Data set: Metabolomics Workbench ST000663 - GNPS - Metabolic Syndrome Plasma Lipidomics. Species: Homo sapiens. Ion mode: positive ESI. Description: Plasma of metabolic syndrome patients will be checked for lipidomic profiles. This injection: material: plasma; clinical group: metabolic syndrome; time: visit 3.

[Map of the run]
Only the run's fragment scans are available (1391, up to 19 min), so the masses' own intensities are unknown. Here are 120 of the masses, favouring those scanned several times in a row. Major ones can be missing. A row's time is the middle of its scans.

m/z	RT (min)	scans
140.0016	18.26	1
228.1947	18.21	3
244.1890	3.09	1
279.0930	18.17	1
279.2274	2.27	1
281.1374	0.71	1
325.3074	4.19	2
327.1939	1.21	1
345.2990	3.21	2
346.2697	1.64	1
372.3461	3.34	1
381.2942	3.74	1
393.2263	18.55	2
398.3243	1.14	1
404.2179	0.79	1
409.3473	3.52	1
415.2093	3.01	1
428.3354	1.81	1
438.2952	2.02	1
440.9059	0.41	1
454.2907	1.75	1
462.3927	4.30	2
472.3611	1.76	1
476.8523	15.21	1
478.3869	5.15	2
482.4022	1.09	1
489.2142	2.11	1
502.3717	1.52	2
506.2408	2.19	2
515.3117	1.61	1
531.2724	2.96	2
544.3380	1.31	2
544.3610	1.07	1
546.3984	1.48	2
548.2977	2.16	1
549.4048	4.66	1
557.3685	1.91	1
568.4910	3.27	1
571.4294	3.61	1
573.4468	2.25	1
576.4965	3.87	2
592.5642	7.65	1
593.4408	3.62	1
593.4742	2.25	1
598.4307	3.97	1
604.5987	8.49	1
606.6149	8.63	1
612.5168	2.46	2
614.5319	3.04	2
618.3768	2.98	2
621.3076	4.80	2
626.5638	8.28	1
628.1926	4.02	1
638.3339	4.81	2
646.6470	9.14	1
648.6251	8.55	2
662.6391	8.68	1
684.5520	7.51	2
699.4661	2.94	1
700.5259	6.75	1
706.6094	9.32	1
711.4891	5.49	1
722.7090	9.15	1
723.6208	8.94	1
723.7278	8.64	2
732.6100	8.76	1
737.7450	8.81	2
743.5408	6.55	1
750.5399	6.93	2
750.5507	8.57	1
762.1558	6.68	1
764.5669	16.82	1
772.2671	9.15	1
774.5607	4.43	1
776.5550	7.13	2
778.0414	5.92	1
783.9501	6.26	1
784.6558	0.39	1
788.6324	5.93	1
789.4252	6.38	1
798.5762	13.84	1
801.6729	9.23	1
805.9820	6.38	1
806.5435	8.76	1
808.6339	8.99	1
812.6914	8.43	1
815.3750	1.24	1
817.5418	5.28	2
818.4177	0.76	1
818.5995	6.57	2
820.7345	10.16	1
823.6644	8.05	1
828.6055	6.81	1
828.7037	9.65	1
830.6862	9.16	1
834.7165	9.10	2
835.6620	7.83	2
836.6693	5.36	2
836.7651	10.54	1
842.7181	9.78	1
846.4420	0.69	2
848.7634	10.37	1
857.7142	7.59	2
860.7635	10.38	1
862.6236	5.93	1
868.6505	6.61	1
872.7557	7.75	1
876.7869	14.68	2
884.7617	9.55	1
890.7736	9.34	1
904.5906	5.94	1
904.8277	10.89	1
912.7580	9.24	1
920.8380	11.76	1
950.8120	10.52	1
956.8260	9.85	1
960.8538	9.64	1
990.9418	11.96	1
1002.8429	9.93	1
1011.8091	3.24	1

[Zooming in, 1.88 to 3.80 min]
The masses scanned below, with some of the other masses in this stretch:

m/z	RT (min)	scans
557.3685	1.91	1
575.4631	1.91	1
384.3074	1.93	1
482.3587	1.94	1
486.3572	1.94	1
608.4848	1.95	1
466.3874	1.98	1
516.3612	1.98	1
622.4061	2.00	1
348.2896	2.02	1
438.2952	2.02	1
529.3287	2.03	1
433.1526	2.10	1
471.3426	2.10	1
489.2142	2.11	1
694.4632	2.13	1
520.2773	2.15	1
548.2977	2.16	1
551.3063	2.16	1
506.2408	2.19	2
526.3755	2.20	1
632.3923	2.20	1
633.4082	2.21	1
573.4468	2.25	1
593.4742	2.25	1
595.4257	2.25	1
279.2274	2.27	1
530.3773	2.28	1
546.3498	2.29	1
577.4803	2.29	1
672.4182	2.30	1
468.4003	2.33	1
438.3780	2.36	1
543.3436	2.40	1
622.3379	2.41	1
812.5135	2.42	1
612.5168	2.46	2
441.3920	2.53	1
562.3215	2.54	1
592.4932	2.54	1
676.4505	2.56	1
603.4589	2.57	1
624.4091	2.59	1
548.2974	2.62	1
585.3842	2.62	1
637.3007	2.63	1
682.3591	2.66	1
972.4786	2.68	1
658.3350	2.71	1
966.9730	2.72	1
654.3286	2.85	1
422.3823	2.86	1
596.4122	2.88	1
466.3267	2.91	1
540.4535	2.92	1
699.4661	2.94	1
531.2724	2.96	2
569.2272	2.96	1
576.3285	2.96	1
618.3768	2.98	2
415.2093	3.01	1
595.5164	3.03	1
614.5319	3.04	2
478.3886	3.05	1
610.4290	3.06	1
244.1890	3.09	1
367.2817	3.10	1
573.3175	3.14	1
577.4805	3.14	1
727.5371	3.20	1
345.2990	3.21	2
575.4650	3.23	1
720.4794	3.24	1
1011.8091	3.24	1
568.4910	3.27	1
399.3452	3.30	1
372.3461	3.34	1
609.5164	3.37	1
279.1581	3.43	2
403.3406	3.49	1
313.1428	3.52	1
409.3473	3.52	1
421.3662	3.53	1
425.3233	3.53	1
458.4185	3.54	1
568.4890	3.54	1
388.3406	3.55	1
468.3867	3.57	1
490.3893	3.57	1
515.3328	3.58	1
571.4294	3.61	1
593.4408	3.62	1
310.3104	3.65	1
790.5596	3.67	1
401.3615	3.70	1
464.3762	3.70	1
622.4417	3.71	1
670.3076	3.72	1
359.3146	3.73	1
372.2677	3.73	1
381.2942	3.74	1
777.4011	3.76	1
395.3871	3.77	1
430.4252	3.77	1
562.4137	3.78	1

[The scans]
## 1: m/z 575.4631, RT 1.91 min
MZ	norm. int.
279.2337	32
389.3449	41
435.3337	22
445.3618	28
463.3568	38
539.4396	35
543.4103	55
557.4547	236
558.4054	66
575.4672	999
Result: Ion formula probably C36H63O5+.

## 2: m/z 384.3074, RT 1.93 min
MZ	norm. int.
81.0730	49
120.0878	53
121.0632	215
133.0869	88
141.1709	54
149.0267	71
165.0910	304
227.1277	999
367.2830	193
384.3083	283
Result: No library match. Formula candidates: C22H42NO4+, score 0.53. If C22H42NO4+: assigned product ions: 367.2830 C22H39O4+, 227.1277 C12H19O4+, 165.0910 C10H13O2+. Neutral losses: NH3 to 367.2830.

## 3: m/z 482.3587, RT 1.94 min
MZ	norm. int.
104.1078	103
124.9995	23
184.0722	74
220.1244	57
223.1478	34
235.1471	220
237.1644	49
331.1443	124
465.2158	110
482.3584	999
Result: Ion formula C24H53NO6P+; adduct and structure open.

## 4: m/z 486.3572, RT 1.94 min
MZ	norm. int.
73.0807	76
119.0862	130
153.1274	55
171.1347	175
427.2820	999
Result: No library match. Formula candidates: C30H48NO4+, score 0.11. By mass alone: 153.1274 C10H17O+, 119.0862 C9H11+.

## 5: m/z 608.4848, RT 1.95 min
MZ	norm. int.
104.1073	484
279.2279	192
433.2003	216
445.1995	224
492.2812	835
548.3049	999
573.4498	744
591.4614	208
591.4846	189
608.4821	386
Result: Ion formula probably C36H66NO6+.

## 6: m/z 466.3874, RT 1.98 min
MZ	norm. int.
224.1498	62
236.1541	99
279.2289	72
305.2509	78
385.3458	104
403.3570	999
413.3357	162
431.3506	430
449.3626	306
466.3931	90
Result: Ion formula probably C28H52NO4+. This scan alone may not settle the call.
Chance of each structure for C28H48O4 [M+NH4]+:
  CC(C)CCCC(C)C1CCC2C(CC(=O)O)C(C3(C)CCC(O)CC3=O)CCC2(C)C1: 0.13
  none of these: 0.87
Assigned peaks:
  466.3931 = C28H52NO4+ (precursor)
  449.3626 = C28H49O4+ (NH3 lost)
  431.3506 = C28H47O3+ (H2O + NH3 lost)
  403.3570 = C27H47O2+ (CH5NO2 lost)
  385.3458 = C27H45O+

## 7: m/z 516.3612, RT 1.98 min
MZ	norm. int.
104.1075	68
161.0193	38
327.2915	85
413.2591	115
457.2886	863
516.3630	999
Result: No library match. Formula candidates: C26H50N3O7+, score 0.11. Neutral losses: C3H9N to 457.2886. By mass alone: 104.1075 C5H14NO+.

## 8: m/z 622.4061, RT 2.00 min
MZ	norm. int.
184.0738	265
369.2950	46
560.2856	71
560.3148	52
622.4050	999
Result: Likely the lipid PC 23:1;O (C31H60NO9P, [M+H]+).
Assigned peaks:
  622.4050 = C31H61NO9P+ (precursor)
  184.0738 = C5H15NO4P+

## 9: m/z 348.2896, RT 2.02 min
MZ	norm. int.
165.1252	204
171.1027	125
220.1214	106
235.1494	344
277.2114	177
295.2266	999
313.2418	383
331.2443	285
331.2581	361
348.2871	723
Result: Ion formula probably C22H38NO2+. This scan alone may not settle the call.

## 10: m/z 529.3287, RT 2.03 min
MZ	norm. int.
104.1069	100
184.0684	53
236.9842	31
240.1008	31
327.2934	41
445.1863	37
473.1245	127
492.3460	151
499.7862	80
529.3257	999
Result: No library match. No confident formula. By mass alone: 104.1069 C5H14NO+. Possible markers: 104.1069 (choline).

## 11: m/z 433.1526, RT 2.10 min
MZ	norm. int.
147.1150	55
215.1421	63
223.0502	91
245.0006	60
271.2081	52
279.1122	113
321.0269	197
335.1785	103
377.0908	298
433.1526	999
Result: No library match. No confident formula. Neutral losses: C4H8 to 377.0908, H3PO4 to 335.1785.

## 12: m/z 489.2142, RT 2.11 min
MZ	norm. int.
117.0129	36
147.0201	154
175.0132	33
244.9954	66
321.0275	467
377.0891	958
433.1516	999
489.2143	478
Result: Ion formula probably C23H39O7P2+. This ion alone may not settle the call.
Assigned peaks:
  489.2143 = C23H39O7P2+ (precursor)
  433.1516 = C19H31O7P2+ (C4H8 lost)
  377.0891 = C15H23O7P2+
  321.0275 = C11H15O7P2+
  147.0201 = C5H8O3P+

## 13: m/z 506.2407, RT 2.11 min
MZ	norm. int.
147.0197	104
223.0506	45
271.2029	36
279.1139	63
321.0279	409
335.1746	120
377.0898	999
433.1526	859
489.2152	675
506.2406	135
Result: Ion C23H42NO7P2+, likely [M+NH4]+ of C23H38O7P2; structure open.
Chance of each structure for C23H38O7P2 [M+NH4]+:
  CC(C)(C)c1cc(C(C)(C)C)c(OP2OCC3(CO2)COP(=O)(O)OC3)c(C(C)(C)C)c1 (in silico): 0.18
  none of these: 0.82
Assigned peaks:
  506.2406 = C23H42NO7P2+ (precursor)
  489.2152 = C23H39O7P2+ (NH3 lost)
  433.1526 = C19H31O7P2+ (C4H11N lost)
  377.0898 = C15H23O7P2+
  335.1746 = C12H33O6P2+
  321.0279 = C11H15O7P2+
  279.1139 = C15H20O3P+
  147.0197 = C5H8O3P+

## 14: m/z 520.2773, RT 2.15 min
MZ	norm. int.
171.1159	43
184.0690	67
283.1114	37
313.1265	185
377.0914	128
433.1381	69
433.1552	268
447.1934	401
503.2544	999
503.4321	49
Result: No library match. Formula candidates: C33H37F3NO+, score 0.15. Neutral losses: NH3 to 503.2544.

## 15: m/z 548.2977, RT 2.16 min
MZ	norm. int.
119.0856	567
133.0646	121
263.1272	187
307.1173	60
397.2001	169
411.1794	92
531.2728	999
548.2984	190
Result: Ion C33H42NO6+, likely [M+NH4]+ of C33H38O6; structure open.
Assigned peaks:
  548.2984 = C33H42NO6+ (precursor)
  531.2728 = C33H39O6+ (NH3 lost)
  411.1794 = C24H27O6+
  397.2001 = C24H29O5+
  307.1173 = C16H19O6+
  263.1272 = C15H19O4+
  133.0646 = C9H9O+
  119.0856 = C9H11+

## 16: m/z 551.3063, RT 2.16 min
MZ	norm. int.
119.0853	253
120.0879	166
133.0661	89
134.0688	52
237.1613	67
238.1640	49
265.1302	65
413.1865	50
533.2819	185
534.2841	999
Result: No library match. No confident formula. Neutral losses: NH3 to 534.2841. By mass alone: 119.0853 C9H11+.

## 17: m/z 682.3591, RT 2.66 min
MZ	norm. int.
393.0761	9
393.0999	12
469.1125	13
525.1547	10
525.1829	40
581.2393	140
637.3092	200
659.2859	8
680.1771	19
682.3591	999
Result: Best formula C38H42F3N9 as [M+H]+; not identified further.
Assigned peaks:
  682.3591 = C38H43F3N9+ (precursor)
  637.3092 = C37H38F3N7+•
  581.2393 = C32H28F3N8+
  469.1125 = C24H12F3N8+
  393.0999 = C21H10FN8+

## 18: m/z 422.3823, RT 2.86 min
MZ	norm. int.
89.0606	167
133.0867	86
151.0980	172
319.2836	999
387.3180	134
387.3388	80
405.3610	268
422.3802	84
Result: Ion C23H52NO5+, likely [M+NH4]+ of C23H48O5; structure open. Class: Organooxygen compounds.
Assigned peaks:
  422.3802 = C23H52NO5+ (precursor)
  319.2836 = C18H39O4+

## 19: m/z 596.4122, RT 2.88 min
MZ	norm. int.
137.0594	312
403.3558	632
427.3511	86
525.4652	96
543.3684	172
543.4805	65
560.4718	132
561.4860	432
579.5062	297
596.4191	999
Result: Ion C33H58NO8+, likely [M+NH4]+ of C33H54O8; structure open.
Assigned peaks:
  596.4191 = C33H58NO8+ (precursor)
  543.3684 = C33H51O6+ (2 H2O + NH3 lost)
  403.3558 = C27H47O2+
  137.0594 = C8H9O2+

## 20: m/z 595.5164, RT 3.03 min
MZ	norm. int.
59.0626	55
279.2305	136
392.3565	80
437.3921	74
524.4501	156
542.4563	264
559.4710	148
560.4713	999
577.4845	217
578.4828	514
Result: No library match. Formula candidates: C39H67N2O2+, score 0.64. If right, neutral C39H66N2O2, [M+H]+.

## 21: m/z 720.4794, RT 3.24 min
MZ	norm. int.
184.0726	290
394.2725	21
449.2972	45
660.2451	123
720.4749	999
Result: Tentatively the lipid PS 31:1 (C37H70NO10P, [M+H]+).
Assigned peaks:
  720.4749 = C37H71NO10P+ (precursor)
  184.0726 = C5H15NO4P+

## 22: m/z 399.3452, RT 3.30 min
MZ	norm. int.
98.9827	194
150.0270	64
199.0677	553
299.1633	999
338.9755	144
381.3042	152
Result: Ion formula probably C24H47O4+. Some main peaks are unassigned, so the spectrum may be mixed.

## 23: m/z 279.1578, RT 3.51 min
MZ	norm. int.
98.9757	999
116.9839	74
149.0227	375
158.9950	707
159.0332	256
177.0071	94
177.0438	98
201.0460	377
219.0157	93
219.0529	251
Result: Probably not a sample metabolite as such: calcium adduct ion, CaC10H27N2O4+.

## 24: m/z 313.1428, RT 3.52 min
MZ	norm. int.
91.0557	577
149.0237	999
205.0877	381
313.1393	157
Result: [M+H]+ of C19H20O4; probably Benzyl butyl phthalate, CCCCOC(=O)c1ccccc1C(=O)OCc1ccccc1 or a near isomer. This scan alone may not settle the call.
Assigned peaks:
  149.0237 = C8H5O3+

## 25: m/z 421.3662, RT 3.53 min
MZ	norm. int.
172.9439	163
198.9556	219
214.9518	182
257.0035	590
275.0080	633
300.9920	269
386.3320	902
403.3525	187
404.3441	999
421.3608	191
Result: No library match. No confident formula. Neutral losses: H2O + NH3 to 386.3320.

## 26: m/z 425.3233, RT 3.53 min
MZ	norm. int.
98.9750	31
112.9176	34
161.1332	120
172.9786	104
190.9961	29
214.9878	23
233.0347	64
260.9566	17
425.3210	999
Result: Ion formula probably C23H46NaO5+. This ion alone may not settle the call.

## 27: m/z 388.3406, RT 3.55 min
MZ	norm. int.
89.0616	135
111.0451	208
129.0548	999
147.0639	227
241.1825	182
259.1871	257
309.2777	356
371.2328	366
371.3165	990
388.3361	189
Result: Ion formula probably C22H46NO4+. This ion alone may not settle the call.
Assigned peaks:
  371.3165 = C22H43O4+ (NH3 lost)
  309.2777 = C20H37O2+
  129.0548 = C6H9O3+

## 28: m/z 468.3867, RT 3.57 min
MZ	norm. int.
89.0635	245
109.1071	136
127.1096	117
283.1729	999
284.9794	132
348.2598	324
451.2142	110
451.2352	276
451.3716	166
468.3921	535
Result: Ion formula C24H54NO7+; adduct and structure open. This scan alone may not settle the call.

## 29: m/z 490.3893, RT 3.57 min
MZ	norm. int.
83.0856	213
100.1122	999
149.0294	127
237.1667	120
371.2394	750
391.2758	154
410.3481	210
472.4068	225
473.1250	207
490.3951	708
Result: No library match. No confident formula. By mass alone: 100.1122 C6H14N+, 83.0856 C6H11+.

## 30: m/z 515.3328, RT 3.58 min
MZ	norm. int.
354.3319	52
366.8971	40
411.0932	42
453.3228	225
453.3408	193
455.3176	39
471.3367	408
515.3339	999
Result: Ion formula probably C29H48NaO6+. This scan alone may not settle the call.

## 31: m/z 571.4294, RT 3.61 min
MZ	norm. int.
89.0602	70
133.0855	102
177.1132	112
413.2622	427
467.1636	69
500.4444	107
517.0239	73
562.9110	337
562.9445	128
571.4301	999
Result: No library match. No confident formula. By mass alone: 89.0602 C4H9O2+. Possible markers: 89.0602 (polyethylene glycol unit).

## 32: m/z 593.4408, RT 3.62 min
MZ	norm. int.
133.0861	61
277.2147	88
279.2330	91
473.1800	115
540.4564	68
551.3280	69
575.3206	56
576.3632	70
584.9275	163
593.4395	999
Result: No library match. No confident formula. By mass alone: 133.0861 C6H13O3+. Possible markers: 133.0861 (polyethylene glycol unit).

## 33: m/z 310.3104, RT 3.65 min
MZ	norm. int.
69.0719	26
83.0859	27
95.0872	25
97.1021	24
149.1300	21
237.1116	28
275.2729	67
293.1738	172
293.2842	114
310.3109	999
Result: Ion formula C20H40NO+; adduct and structure open.

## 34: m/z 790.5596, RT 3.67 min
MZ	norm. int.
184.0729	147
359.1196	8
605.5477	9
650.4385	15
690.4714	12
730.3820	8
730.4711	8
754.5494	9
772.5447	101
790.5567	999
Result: Ion formula probably C42H81NO10P+. Class: Glycerophospholipids.
Assigned peaks:
  790.5567 = C42H81NO10P+ (precursor)
  772.5447 = C42H79NO9P+ (H2O lost)
  690.4714 = C36H69NO9P+
  650.4385 = C33H65NO9P+
  605.5477 = C39H73O4+
  184.0729 = C5H15NO4P+

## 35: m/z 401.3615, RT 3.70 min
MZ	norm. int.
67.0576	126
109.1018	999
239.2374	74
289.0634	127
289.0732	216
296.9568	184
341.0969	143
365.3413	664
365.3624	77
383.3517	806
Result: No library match. Formula candidates: C24H49O4+, score 0.95. If right, neutral C24H48O4, [M+H]+. If C24H49O4+: assigned ions: 383.3517 C24H47O3+, 365.3413 C24H45O2+, 239.2374 C16H31O+, 109.1018 C8H13+. Neutral losses: H2O to 383.3517, 2 H2O to 365.3413.

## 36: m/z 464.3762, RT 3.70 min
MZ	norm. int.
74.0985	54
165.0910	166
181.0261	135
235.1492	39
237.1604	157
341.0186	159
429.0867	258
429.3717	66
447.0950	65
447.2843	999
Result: Likely siloxane background ion.

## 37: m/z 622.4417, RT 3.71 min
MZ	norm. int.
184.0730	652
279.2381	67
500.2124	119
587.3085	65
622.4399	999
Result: Lipid PC 24:0 (C32H64NO8P, [M+H]+); chains and positions are not fixed.
Assigned peaks:
  622.4399 = C32H65NO8P+ (precursor)
  184.0730 = C5H15NO4P+

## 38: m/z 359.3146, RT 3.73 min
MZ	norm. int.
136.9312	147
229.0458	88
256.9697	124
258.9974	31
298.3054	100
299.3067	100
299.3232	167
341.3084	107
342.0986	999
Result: Ion formula C21H43O4+; adduct and structure open. This scan alone may not settle the call. Some main peaks are unassigned, so the spectrum may be mixed.

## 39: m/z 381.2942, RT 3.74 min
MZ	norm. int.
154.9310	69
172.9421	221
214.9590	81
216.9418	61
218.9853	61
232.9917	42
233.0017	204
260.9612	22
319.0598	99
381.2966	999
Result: Ion formula probably C21H42NaO4+. This ion alone may not settle the call.

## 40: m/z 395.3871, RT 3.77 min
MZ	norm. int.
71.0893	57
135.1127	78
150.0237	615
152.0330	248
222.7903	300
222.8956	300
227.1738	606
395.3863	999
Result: Ion formula probably C26H51O2+. This scan alone may not settle the call.

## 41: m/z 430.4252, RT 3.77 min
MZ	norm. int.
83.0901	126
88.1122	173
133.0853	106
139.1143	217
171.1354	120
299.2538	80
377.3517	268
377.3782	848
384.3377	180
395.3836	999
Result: Ion formula probably C26H56NO3+. This scan alone may not settle the call.

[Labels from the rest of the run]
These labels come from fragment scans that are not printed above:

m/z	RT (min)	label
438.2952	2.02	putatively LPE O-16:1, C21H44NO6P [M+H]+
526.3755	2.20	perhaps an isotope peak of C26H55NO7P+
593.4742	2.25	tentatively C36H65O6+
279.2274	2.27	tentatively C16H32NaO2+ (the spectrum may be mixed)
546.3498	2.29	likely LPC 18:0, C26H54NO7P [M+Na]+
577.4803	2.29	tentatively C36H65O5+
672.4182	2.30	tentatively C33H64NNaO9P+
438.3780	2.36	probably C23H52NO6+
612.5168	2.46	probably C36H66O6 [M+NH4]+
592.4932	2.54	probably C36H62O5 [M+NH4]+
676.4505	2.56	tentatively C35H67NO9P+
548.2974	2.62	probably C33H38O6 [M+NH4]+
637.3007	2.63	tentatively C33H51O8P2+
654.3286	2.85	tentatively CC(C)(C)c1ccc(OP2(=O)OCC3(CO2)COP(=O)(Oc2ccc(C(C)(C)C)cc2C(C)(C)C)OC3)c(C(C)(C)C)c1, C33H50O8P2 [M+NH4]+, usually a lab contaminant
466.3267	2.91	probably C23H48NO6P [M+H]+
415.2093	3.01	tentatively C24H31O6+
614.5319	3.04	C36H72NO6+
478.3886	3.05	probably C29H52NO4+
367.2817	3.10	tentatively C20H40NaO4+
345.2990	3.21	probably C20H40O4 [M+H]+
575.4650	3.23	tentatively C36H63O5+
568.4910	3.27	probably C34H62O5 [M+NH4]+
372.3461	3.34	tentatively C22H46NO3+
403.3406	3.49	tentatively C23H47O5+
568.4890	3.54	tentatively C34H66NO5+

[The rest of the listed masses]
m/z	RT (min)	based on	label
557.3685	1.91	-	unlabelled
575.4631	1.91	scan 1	tentatively C36H63O5+
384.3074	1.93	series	probably an ethoxylated polymer, one of a series 44.026 Da apart in neutral mass
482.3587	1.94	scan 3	probably C24H53NO6P+
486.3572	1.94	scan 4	unlabelled
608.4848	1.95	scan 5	tentatively C36H66NO6+
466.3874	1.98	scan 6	tentatively C28H52NO4+
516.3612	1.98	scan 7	unlabelled
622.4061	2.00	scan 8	likely PC 23:1;O, C31H60NO9P [M+H]+
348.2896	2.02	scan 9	tentatively C22H38NO2+
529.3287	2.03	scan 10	unlabelled
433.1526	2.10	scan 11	unlabelled
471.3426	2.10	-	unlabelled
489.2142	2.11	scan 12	tentatively C23H39O7P2+
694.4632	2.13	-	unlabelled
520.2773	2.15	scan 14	unlabelled
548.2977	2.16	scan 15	probably C33H38O6 [M+NH4]+
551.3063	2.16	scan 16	unlabelled
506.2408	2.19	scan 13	probably C23H38O7P2 [M+NH4]+
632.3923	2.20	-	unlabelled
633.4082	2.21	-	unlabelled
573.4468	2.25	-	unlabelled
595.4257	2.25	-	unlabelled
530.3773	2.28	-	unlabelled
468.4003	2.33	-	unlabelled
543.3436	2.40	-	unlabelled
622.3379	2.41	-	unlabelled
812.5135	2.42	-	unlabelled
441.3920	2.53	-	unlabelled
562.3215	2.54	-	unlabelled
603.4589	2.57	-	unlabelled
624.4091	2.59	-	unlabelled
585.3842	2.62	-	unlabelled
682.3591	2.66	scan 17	probably C38H42F3N9 [M+H]+
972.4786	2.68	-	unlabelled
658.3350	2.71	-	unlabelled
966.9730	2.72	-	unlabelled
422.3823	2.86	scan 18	probably C23H48O5 [M+NH4]+
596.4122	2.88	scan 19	probably C33H54O8 [M+NH4]+
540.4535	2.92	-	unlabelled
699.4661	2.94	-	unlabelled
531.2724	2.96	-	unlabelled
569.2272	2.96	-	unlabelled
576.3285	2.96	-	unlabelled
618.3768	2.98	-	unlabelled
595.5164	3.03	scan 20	unlabelled
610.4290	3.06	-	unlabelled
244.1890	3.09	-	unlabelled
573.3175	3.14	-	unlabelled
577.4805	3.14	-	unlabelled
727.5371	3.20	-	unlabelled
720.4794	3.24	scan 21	tentatively PS 31:1, C37H70NO10P [M+H]+
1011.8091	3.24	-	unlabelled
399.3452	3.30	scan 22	tentatively C24H47O4+ (the spectrum may be mixed)
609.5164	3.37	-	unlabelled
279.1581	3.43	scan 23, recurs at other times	probably a calcium adduct ion (perhaps background, or a peak's tail)
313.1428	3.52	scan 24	likely Benzyl butyl phthalate or an isomer, C19H20O4 [M+H]+, usually a lab contaminant
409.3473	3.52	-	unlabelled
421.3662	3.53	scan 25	unlabelled
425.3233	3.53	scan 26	tentatively C23H46NaO5+
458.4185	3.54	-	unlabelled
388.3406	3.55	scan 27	tentatively C22H46NO4+
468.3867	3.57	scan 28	probably C24H54NO7+
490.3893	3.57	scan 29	unlabelled
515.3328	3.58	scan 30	tentatively C29H48NaO6+
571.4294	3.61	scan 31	unlabelled
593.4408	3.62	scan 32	unlabelled
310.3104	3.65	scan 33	probably C20H40NO+
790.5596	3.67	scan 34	tentatively C42H81NO10P+
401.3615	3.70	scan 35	unlabelled
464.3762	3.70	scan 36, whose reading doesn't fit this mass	unlabelled
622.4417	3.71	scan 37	PC 24:0, C32H64NO8P [M+H]+
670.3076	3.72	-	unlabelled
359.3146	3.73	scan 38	probably C21H43O4+ (the spectrum may be mixed)
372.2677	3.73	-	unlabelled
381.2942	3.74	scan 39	tentatively C21H42NaO4+
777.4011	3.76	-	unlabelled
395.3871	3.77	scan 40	tentatively C26H51O2+
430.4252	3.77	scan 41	tentatively C26H56NO3+
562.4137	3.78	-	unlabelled